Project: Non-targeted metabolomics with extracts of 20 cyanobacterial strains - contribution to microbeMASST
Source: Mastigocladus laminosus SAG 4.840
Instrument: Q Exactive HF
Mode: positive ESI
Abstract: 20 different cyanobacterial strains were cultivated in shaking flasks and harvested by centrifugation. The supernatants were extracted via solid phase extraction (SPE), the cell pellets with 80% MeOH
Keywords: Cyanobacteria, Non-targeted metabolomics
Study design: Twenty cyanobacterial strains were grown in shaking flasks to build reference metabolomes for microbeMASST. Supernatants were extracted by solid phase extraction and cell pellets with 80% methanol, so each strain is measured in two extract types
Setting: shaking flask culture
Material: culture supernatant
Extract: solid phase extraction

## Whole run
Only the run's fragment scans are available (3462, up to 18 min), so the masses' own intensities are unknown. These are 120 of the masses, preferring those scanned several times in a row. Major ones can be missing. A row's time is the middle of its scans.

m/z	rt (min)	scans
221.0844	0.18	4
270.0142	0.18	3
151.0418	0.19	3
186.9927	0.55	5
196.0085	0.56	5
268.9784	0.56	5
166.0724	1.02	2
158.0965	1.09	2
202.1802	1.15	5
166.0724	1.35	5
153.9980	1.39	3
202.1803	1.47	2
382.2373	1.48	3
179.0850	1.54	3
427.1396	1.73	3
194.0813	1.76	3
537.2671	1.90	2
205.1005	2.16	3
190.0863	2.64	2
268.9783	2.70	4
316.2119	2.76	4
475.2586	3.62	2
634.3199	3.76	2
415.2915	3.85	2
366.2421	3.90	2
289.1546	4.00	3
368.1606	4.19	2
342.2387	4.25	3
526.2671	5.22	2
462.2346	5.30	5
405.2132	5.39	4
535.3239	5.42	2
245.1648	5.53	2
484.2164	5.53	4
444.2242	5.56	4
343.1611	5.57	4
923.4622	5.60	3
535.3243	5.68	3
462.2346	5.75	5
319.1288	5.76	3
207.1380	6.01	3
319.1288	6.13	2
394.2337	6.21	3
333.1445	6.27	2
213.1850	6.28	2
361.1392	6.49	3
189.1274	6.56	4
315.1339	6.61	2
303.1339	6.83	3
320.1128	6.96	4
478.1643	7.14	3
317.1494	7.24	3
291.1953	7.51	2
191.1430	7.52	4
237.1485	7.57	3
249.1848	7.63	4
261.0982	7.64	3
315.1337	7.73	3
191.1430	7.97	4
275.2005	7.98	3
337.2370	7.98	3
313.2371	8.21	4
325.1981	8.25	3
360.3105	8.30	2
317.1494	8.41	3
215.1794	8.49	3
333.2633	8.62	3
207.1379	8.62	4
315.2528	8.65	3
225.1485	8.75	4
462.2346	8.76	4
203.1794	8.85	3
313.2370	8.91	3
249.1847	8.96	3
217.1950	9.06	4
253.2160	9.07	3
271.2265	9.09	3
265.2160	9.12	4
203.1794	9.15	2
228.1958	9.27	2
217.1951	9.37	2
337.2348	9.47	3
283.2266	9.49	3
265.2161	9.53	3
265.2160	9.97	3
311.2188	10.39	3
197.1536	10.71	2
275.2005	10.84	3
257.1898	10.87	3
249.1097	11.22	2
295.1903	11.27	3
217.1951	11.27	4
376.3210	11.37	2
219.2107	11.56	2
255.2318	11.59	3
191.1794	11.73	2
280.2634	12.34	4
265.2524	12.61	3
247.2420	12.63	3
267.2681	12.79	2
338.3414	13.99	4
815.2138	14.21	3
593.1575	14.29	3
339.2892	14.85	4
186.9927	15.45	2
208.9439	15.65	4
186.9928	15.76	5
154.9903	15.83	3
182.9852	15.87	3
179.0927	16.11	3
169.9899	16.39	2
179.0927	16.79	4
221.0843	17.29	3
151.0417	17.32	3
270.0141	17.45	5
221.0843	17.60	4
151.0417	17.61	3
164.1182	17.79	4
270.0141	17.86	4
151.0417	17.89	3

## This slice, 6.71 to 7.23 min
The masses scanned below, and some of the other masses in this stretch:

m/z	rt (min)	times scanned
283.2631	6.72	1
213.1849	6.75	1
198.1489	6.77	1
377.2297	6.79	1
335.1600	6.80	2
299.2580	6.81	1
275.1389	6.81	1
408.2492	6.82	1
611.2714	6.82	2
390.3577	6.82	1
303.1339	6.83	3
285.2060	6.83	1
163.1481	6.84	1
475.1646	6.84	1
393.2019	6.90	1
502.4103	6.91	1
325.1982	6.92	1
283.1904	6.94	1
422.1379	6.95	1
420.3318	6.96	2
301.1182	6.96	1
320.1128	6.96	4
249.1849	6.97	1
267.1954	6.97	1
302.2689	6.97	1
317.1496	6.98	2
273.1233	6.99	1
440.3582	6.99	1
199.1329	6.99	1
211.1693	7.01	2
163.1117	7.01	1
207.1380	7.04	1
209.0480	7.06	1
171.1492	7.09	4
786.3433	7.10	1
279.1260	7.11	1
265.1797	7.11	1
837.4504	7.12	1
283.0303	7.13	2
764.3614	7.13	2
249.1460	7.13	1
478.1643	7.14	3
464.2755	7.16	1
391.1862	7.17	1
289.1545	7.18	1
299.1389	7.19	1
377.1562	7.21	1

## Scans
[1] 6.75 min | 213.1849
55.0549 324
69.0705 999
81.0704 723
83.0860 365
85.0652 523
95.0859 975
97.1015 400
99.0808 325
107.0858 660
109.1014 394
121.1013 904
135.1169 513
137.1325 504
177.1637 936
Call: Ion C13H25O2+, likely [M+H]+ of C13H24O2; structure open. (p = 0.90).
Assigned peaks: 177.1637 C13H21+ loss of 2 H2O | 137.1325 C10H17+ loss of C3H8O2 | 135.1169 C10H15+ | 109.1014 C8H13+ | 107.0858 C8H11+ | 99.0808 C6H11O+ | 97.1015 C7H13+ | 95.0859 C7H11+ | 85.0652 C5H9O+ | 83.0860 C6H11+ | 81.0704 C6H9+ | 69.0705 C5H9+ | 55.0549 C4H7+

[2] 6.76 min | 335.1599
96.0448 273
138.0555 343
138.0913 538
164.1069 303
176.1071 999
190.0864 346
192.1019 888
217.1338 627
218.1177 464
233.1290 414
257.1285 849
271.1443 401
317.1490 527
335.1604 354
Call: Composition C17H23N2O5+; not identified further. (p = 0.97).
Assigned peaks: 335.1604 C17H23N2O5+ precursor | 271.1443 C16H19N2O2+ loss of CH2O2 + H2O | 257.1285 C15H17N2O2+ loss of C2H6O3 | 233.1290 C13H17N2O2+ | 218.1177 C13H16NO2+ | 217.1338 C13H17N2O+ | 192.1019 C11H14NO2+ | 190.0864 C11H12NO2+ | 176.1071 C11H14NO+ | 164.1069 C10H14NO+ | 138.0913 C8H12NO+ | 138.0555 C7H8NO2+ | 96.0448 C5H6NO+

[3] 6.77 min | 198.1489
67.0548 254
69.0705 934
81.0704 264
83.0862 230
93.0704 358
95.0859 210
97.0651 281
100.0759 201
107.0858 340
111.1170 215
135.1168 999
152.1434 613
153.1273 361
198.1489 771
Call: Composition C11H20NO2+; not identified further. (p = 1.00).
Assigned peaks: 198.1489 C11H20NO2+ precursor | 153.1273 C10H17O+ loss of CH3NO | 152.1434 C10H18N+ loss of CH2O2 | 135.1168 C10H15+ loss of CH5NO2 | 111.1170 C8H15+ loss of C3H5NO2 | 107.0858 C8H11+ loss of C3H9NO2 | 100.0759 C5H10NO+ loss of C6H10O | 97.0651 C6H9O+ | 95.0859 C7H11+ | 93.0704 C7H9+ | 83.0862 C6H11+ | 81.0704 C6H9+ | 69.0705 C5H9+ | 67.0548 C5H7+

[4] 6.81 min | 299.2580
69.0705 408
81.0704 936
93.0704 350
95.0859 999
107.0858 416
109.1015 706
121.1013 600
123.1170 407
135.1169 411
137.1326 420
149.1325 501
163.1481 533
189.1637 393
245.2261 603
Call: Composition C18H35O3+; not identified further. (p = 1.00).
Assigned peaks: 245.2261 C18H29+ loss of 3 H2O | 163.1481 C12H19+ | 149.1325 C11H17+ | 137.1326 C10H17+ | 135.1169 C10H15+ | 123.1170 C9H15+ | 121.1013 C9H13+ | 109.1015 C8H13+ | 107.0858 C8H11+ | 95.0859 C7H11+ | 93.0704 C7H9+ | 81.0704 C6H9+ | 69.0705 C5H9+

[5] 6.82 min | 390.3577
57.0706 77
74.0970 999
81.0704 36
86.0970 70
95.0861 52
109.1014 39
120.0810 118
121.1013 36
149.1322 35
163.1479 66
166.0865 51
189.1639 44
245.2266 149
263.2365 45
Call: Formula candidates: C22H48NO4+, score 0.68. Assuming C22H48NO4+: fragments: 189.1639 C14H21+, 163.1479 C12H19+, 95.0861 C7H11+, 57.0706 C4H9+.

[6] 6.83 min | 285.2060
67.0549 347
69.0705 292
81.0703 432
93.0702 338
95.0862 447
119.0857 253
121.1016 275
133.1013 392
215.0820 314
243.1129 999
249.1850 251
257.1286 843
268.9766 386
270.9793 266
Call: Composition C16H29O4+; not identified further. (p = 0.95).
Assigned peaks: 249.1850 C16H25O2+ loss of 2 H2O | 133.1013 C10H13+ | 121.1016 C9H13+ | 119.0857 C9H11+ | 95.0862 C7H11+ | 93.0702 C7H9+ | 81.0703 C6H9+ | 69.0705 C5H9+ | 67.0549 C5H7+

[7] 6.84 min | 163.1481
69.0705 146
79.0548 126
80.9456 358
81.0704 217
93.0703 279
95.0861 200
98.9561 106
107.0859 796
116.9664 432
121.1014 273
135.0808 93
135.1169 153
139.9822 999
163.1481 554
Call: Composition C12H19+; not identified further. (p = 0.96).
Assigned peaks: 163.1481 C12H19+ precursor | 135.1169 C10H15+ loss of C2H4 | 121.1014 C9H13+ loss of C3H6 | 107.0859 C8H11+ loss of C4H8 | 95.0861 C7H11+ loss of C5H8 | 93.0703 C7H9+ loss of C5H10 | 81.0704 C6H9+ loss of C6H10 | 79.0548 C6H7+ loss of C6H12 | 69.0705 C5H9+ loss of C7H10

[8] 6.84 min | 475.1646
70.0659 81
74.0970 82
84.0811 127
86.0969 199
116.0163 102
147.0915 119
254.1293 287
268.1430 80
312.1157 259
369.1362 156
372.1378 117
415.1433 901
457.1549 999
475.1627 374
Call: Level 4: C23H20FN8O3+.
Assigned peaks: 475.1627 C23H20FN8O3+ precursor | 457.1549 C23H18FN8O2+ loss of H2O | 415.1433 C21H16FN8O+ loss of C2H4O2 | 372.1378 C20H15FN7+ | 312.1157 C17H15FN3O2+ | 254.1293 C15H16N3O+ | 147.0915 C9H11N2+ | 86.0969 C5H12N+ | 84.0811 C5H10N+ | 70.0659 C4H8N+

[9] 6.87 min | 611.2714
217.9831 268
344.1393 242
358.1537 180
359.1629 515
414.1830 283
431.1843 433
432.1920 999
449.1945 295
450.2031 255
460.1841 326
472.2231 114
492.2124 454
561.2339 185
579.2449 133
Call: Not annotated.

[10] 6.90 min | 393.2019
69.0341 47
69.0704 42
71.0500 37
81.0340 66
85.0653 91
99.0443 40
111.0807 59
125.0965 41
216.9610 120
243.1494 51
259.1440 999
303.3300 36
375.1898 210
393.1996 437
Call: Ion C20H29N2O6+, likely [M+H]+ of C20H28N2O6; structure open. (p = 0.95). Class: Diazanaphthalenes.
Possible structures for C20H28N2O6 [M+H]+ (probability): Hunanamycin A, Cc1cc2c3c(c1C)C(C)(C)CCn3c(=O)c(=O)n2CC(O)C(O)C(O)CO, p=49% | Cc1cc2nc(OCC(O)C(O)C(O)CO)c(=O)n3c2c(c1C)C(C)(C)CC3, p=17% | not listed, p=34%
Assigned peaks: 393.1996 C20H29N2O6+ precursor | 259.1440 C15H19N2O2+ | 243.1494 C15H19N2O+ | 125.0965 C8H13O+ | 111.0807 C7H11O+ | 99.0443 C5H7O2+ | 85.0653 C5H9O+ | 81.0340 C5H5O+ | 69.0704 C5H9+ | 69.0341 C4H5O+

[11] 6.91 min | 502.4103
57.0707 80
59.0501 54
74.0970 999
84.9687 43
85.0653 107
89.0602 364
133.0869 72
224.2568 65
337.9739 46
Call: Formula candidates: C28H56NO6+, score 0.69. Assuming C28H56NO6+: fragments: 85.0653 C5H9O+, 74.0970 C4H12N+, 59.0501 C3H7O+, 57.0707 C4H9+.

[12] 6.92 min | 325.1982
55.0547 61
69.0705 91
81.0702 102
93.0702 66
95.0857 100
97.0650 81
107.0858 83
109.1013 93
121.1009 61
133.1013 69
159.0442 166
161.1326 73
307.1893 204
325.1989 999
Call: Precursor loses H2O to 307.1893. By mass alone: 161.1326 C12H17+, 133.1013 C10H13+, 109.1013 C8H13+, 107.0858 C8H11+, 97.0650 C6H9O+, 95.0857 C7H11+, 93.0702 C7H9+, 81.0702 C6H9+, 69.0705 C5H9+, 55.0547 C4H7+. Formula candidates: C16H30NaO5+, score 0.21.

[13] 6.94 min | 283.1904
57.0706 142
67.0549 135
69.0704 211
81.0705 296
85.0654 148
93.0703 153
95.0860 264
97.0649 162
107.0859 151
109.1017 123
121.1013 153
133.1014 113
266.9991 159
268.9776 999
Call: Composition C16H27O4+; not identified further. (p = 0.98).
Assigned peaks: 133.1014 C10H13+ | 121.1013 C9H13+ | 109.1017 C8H13+ | 107.0859 C8H11+ | 97.0649 C6H9O+ | 95.0860 C7H11+ | 93.0703 C7H9+ | 85.0654 C5H9O+ | 81.0705 C6H9+ | 69.0704 C5H9+ | 67.0549 C5H7+ | 57.0706 C4H9+

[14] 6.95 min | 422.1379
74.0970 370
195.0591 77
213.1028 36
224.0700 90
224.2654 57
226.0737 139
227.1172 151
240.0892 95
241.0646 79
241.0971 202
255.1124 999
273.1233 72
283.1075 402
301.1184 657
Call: Composition C19H24N3O6S+; not identified further. (p = 0.96). Class: Carboxylic acids and derivatives.
Assigned peaks: 301.1184 C16H17N2O4+ | 283.1075 C16H15N2O3+ | 273.1233 C15H17N2O3+ | 241.0971 C14H13N2O2+ | 226.0737 C13H10N2O2+• | 224.0700 C6H14N3O4S+ | 195.0591 C9H11N2OS+ | 74.0970 C4H12N+

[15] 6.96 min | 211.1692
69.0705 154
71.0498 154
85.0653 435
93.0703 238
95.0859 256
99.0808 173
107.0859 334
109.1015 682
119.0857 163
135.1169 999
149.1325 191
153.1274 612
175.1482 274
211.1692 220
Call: Ion C13H23O2+, likely [M+H]+ of C13H22O2; structure open. (p = 0.81).
Assigned peaks: 211.1692 C13H23O2+ precursor | 175.1482 C13H19+ loss of 2 H2O | 153.1274 C10H17O+ loss of C3H6O | 149.1325 C11H17+ loss of C2H6O2 | 135.1169 C10H15+ loss of C3H8O2 | 109.1015 C8H13+ | 107.0859 C8H11+ | 99.0808 C6H11O+ | 95.0859 C7H11+ | 93.0703 C7H9+ | 85.0653 C5H9O+ | 71.0498 C4H7O+ | 69.0705 C5H9+

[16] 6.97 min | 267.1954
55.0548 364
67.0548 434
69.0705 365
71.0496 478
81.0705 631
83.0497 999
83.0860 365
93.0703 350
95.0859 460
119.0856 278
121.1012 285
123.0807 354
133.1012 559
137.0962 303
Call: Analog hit: FA 18:2;O3 | [M+H-2H2O]+ | delta -26.0157 | -C2H2. 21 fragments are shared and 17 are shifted. Ion formula C16H27O3+. Treat the relationship as a lead only.
Assigned peaks: 137.0962 C9H13O+ | 133.1012 C10H13+ | 123.0807 C8H11O+ | 121.1012 C9H13+ | 119.0856 C9H11+ | 95.0859 C7H11+ | 93.0703 C7H9+ | 83.0860 C6H11+ | 83.0497 C5H7O+ | 81.0705 C6H9+ | 71.0496 C4H7O+ | 69.0705 C5H9+ | 67.0548 C5H7+ | 55.0548 C4H7+

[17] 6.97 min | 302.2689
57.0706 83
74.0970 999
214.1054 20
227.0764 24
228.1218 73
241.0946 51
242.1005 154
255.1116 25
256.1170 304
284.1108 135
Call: Best ion formula, uncertain: C17H36NO3+. (p = 0.85).
Assigned peaks: 74.0970 C4H12N+ | 57.0706 C4H9+

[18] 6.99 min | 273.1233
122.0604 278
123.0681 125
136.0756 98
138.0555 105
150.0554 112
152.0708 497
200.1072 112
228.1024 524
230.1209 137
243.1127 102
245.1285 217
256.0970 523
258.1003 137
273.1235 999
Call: Ion C15H17N2O3+, likely [M+H]+ of C15H16N2O3; structure open. (p = 0.82).
Assigned peaks: 273.1235 C15H17N2O3+ precursor | 256.0970 C15H14NO3+ loss of NH3 | 245.1285 C14H17N2O2+ loss of CO | 243.1127 C14H15N2O2+ loss of CH2O | 228.1024 C14H14NO2+ loss of CH3NO | 200.1072 C13H14NO+ loss of C2H3NO2 | 152.0708 C8H10NO2+ | 150.0554 C8H8NO2+ | 138.0555 C7H8NO2+ | 136.0756 C8H10NO+ | 123.0681 C7H9NO+• | 122.0604 C7H8NO+

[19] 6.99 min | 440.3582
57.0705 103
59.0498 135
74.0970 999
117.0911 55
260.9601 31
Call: By mass alone: 117.0911 C6H13O2+, 74.0970 C4H12N+, 57.0705 C4H9+.

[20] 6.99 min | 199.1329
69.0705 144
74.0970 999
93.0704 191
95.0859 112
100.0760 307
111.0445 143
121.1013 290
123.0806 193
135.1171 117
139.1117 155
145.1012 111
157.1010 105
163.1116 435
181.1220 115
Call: Ion C11H19O3+, likely [M+H]+ of C11H18O3; structure open. (p = 0.93).
Assigned peaks: 181.1220 C11H17O2+ loss of H2O | 163.1116 C11H15O+ loss of 2 H2O | 145.1012 C11H13+ loss of 3 H2O | 139.1117 C9H15O+ loss of C2H4O2 | 135.1171 C10H15+ loss of CH2O2 + H2O | 123.0806 C8H11O+ loss of C3H8O2 | 121.1013 C9H13+ loss of C2H6O3 | 111.0445 C6H7O2+ loss of C5H12O | 95.0859 C7H11+ | 93.0704 C7H9+ | 69.0705 C5H9+

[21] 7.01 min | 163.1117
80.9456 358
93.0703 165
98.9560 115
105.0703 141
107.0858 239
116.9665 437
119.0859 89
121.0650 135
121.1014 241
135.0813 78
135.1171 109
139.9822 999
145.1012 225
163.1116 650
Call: Comes out with scan 20, and together they fit one molecule, C11H18O3, as [M+H]+ there and [M+H-2H2O]+ here. The ion is then C11H15O+.

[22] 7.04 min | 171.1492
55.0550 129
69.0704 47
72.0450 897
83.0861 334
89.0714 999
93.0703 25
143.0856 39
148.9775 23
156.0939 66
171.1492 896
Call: Ion C9H19N2O+, likely [M+H]+ of C9H18N2O; structure open. (p = 0.89).
Possible structures for C9H18N2O [M+H]+ (probability): 3-Cyclohexyl-1,1-dimethylurea, CN(C)C(=O)NC1CCCCC1, p=28% | not listed, p=72%
Assigned peaks: 171.1492 C9H19N2O+ precursor | 89.0714 C3H9N2O+ loss of C6H10 | 83.0861 C6H11+ loss of C3H8N2O | 72.0450 C3H6NO+ loss of C6H13N | 69.0704 C5H9+ | 55.0550 C4H7+

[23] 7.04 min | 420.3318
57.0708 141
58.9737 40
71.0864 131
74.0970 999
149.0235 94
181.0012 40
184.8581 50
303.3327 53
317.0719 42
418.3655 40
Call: Best ion formula, uncertain: C22H46NO6+. (p = 0.68).
Assigned peaks: 74.0970 C4H12N+ | 71.0864 C5H11+ | 57.0708 C4H9+

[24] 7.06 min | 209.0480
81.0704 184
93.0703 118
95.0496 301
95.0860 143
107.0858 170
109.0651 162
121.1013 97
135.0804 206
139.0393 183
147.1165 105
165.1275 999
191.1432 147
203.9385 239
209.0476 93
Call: Reads as inorganic or metal-containing ion. A better scan would help confirm this. (p = 0.78)

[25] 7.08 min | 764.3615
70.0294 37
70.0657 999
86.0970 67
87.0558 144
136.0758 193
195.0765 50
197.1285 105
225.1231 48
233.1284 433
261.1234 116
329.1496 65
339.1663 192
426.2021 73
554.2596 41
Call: Ion C38H50N7O10+, likely [M+H]+ of C38H49N7O10; structure open. (p = 0.95).
Assigned peaks: 329.1496 C18H21N2O4+ | 261.1234 C14H17N2O3+ | 233.1284 C13H17N2O2+ | 225.1231 C11H17N2O3+ | 197.1285 C10H17N2O2+ | 195.0765 C9H11N2O3+ | 136.0758 C8H10NO+ | 87.0558 C3H7N2O+ | 86.0970 C5H12N+ | 70.0657 C4H8N+

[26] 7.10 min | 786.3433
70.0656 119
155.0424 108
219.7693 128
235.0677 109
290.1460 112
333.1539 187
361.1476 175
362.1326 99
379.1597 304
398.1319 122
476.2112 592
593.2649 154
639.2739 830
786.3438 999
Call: Elutes with scan 25, and the two masses fit one molecule, C38H49N7O10, as [M+H]+ there and [M+Na]+ here. The ion is then C38H49N7NaO10+.
Assigned peaks: 786.3438 C38H49N7NaO10+ precursor | 476.2112 C17H30N7O9+ | 398.1319 C15H20N5O8+ | 379.1597 C15H24N4NaO6+ | 333.1539 C14H22N4NaO4+ | 290.1460 C10H20N5O5+ | 235.0677 C6H11N4O6+ | 70.0656 C4H8N+

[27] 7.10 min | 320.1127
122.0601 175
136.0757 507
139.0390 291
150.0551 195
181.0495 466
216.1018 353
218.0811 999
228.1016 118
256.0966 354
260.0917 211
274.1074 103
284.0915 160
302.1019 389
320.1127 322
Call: Ion C16H18NO6+, likely [M+H]+ of C16H17NO6; structure open. (p = 0.83).
Assigned peaks: 320.1127 C16H18NO6+ precursor | 284.0915 C16H14NO4+ loss of 2 H2O | 274.1074 C15H16NO4+ loss of CH2O2 | 260.0917 C14H14NO4+ loss of C2H4O2 | 256.0966 C15H14NO3+ loss of CH2O2 + H2O | 228.1016 C14H14NO2+ loss of C2H4O4 | 218.0811 C12H12NO3+ | 216.1018 C13H14NO2+ | 181.0495 C9H9O4+ | 150.0551 C8H8NO2+ | 139.0390 C7H7O3+ | 136.0757 C8H10NO+ | 122.0601 C7H8NO+

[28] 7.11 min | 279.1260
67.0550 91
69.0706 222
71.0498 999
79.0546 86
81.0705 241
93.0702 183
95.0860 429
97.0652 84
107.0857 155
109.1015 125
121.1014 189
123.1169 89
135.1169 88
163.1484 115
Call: By mass alone: 163.1484 C12H19+, 135.1169 C10H15+, 123.1169 C9H15+, 121.1014 C9H13+, 109.1015 C8H13+, 107.0857 C8H11+, 97.0652 C6H9O+, 95.0860 C7H11+, 93.0702 C7H9+, 81.0705 C6H9+, 79.0546 C6H7+, 71.0498 C4H7O+. Formula candidates: C15H20ClN2O+, score 0.24; C12H23O5S+, score 0.17.

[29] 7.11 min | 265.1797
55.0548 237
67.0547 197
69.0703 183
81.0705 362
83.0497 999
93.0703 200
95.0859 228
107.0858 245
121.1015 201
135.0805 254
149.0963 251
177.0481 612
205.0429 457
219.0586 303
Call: Composition C16H25O3+; not identified further. (p = 0.99).
Assigned peaks: 149.0963 C10H13O+ | 135.0805 C9H11O+ | 121.1015 C9H13+ | 107.0858 C8H11+ | 95.0859 C7H11+ | 93.0703 C7H9+ | 83.0497 C5H7O+ | 81.0705 C6H9+ | 69.0703 C5H9+ | 67.0547 C5H7+ | 55.0548 C4H7+

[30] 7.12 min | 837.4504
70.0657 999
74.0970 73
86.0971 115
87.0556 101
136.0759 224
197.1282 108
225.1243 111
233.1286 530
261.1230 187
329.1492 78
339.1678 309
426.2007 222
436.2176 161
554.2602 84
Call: Best ion formula, uncertain: C42H61N8O10+. (p = 0.54).
Assigned peaks: 426.2007 C20H30N2O8+• | 261.1230 C12H15N5O2+• | 233.1286 C13H17N2O2+ | 225.1243 C11H17N2O3+ | 197.1282 C10H17N2O2+ | 136.0759 C8H10NO+ | 87.0556 C3H7N2O+ | 86.0971 C5H12N+ | 74.0970 C4H12N+ | 70.0657 C4H8N+

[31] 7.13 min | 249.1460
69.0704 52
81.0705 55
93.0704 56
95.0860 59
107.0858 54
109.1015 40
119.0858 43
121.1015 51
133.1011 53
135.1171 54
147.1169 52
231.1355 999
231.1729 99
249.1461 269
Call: Precursor loses H2O to 231.1355. By mass alone: 135.1171 C10H15+, 121.1015 C9H13+, 107.0858 C8H11+, 95.0860 C7H11+, 93.0704 C7H9+, 81.0705 C6H9+, 69.0704 C5H9+. Formula candidates: C13H22NaO3+, score 0.38.

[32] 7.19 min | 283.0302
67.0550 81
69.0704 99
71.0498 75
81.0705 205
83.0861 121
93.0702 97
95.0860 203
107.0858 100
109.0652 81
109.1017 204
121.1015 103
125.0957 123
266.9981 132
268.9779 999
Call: Reads as inorganic or metal-containing ion. A better scan would help confirm this. (p = 0.78)

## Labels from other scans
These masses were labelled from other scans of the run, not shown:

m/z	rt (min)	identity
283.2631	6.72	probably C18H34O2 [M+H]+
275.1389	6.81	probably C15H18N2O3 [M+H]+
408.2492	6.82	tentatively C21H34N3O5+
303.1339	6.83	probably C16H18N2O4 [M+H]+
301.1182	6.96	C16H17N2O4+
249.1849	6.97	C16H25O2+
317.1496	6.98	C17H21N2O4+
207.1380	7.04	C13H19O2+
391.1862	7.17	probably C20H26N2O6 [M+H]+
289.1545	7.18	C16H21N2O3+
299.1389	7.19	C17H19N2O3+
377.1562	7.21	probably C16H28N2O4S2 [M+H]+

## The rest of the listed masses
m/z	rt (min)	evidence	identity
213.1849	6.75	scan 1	probably C13H24O2 [M+H]+
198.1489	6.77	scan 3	C11H20NO2+
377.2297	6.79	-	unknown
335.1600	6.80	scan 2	C17H23N2O5+
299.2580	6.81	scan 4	C18H35O3+
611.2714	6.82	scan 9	unknown
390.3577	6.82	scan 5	unknown
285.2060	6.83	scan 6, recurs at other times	C16H29O4+ (perhaps background, or a peak's tail)
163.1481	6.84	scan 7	C12H19+
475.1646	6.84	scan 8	C23H20FN8O3+
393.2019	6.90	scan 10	probably C20H28N2O6 [M+H]+
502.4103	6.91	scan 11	unknown
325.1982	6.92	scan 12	unknown
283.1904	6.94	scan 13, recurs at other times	C16H27O4+ (perhaps background, or a peak's tail)
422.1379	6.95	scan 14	C19H24N3O6S+
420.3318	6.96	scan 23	tentatively C22H46NO6+
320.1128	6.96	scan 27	probably C16H17NO6 [M+H]+
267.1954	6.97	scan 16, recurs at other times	C16H27O3+ (perhaps background, or a peak's tail)
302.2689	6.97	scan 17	tentatively C17H36NO3+
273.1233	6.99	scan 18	probably C15H16N2O3 [M+H]+
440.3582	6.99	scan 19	unknown
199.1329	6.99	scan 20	probably C11H18O3 [M+H]+
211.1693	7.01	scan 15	probably C13H22O2 [M+H]+
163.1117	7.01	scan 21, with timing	probably [M+H-2H2O]+ of the molecule that gives 199.1329 (C11H18O3)
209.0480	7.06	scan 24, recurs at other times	probably an inorganic or metal-containing ion (perhaps background, or a peak's tail)
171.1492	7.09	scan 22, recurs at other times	probably C9H18N2O [M+H]+ (perhaps background, or a peak's tail)
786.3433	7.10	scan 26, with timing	probably [M+Na]+ of the molecule that gives 764.3614 (C38H49N7O10)
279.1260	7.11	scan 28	unknown
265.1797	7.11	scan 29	C16H25O3+
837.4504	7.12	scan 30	tentatively C42H61N8O10+
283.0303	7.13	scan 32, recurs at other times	probably an inorganic or metal-containing ion (perhaps background, or a peak's tail)
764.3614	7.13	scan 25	probably C38H49N7O10 [M+H]+
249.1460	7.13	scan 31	unknown
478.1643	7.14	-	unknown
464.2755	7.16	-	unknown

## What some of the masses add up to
- At 6.99 min, 2 masses probably come from one molecule, C11H18O3: 199.1329 [M+H]+ and 163.1117 [M+H-2H2O]+.
- At 7.13 min, 2 masses probably come from one molecule, C38H49N7O10: 764.3614 [M+H]+ and 786.3433 [M+Na]+.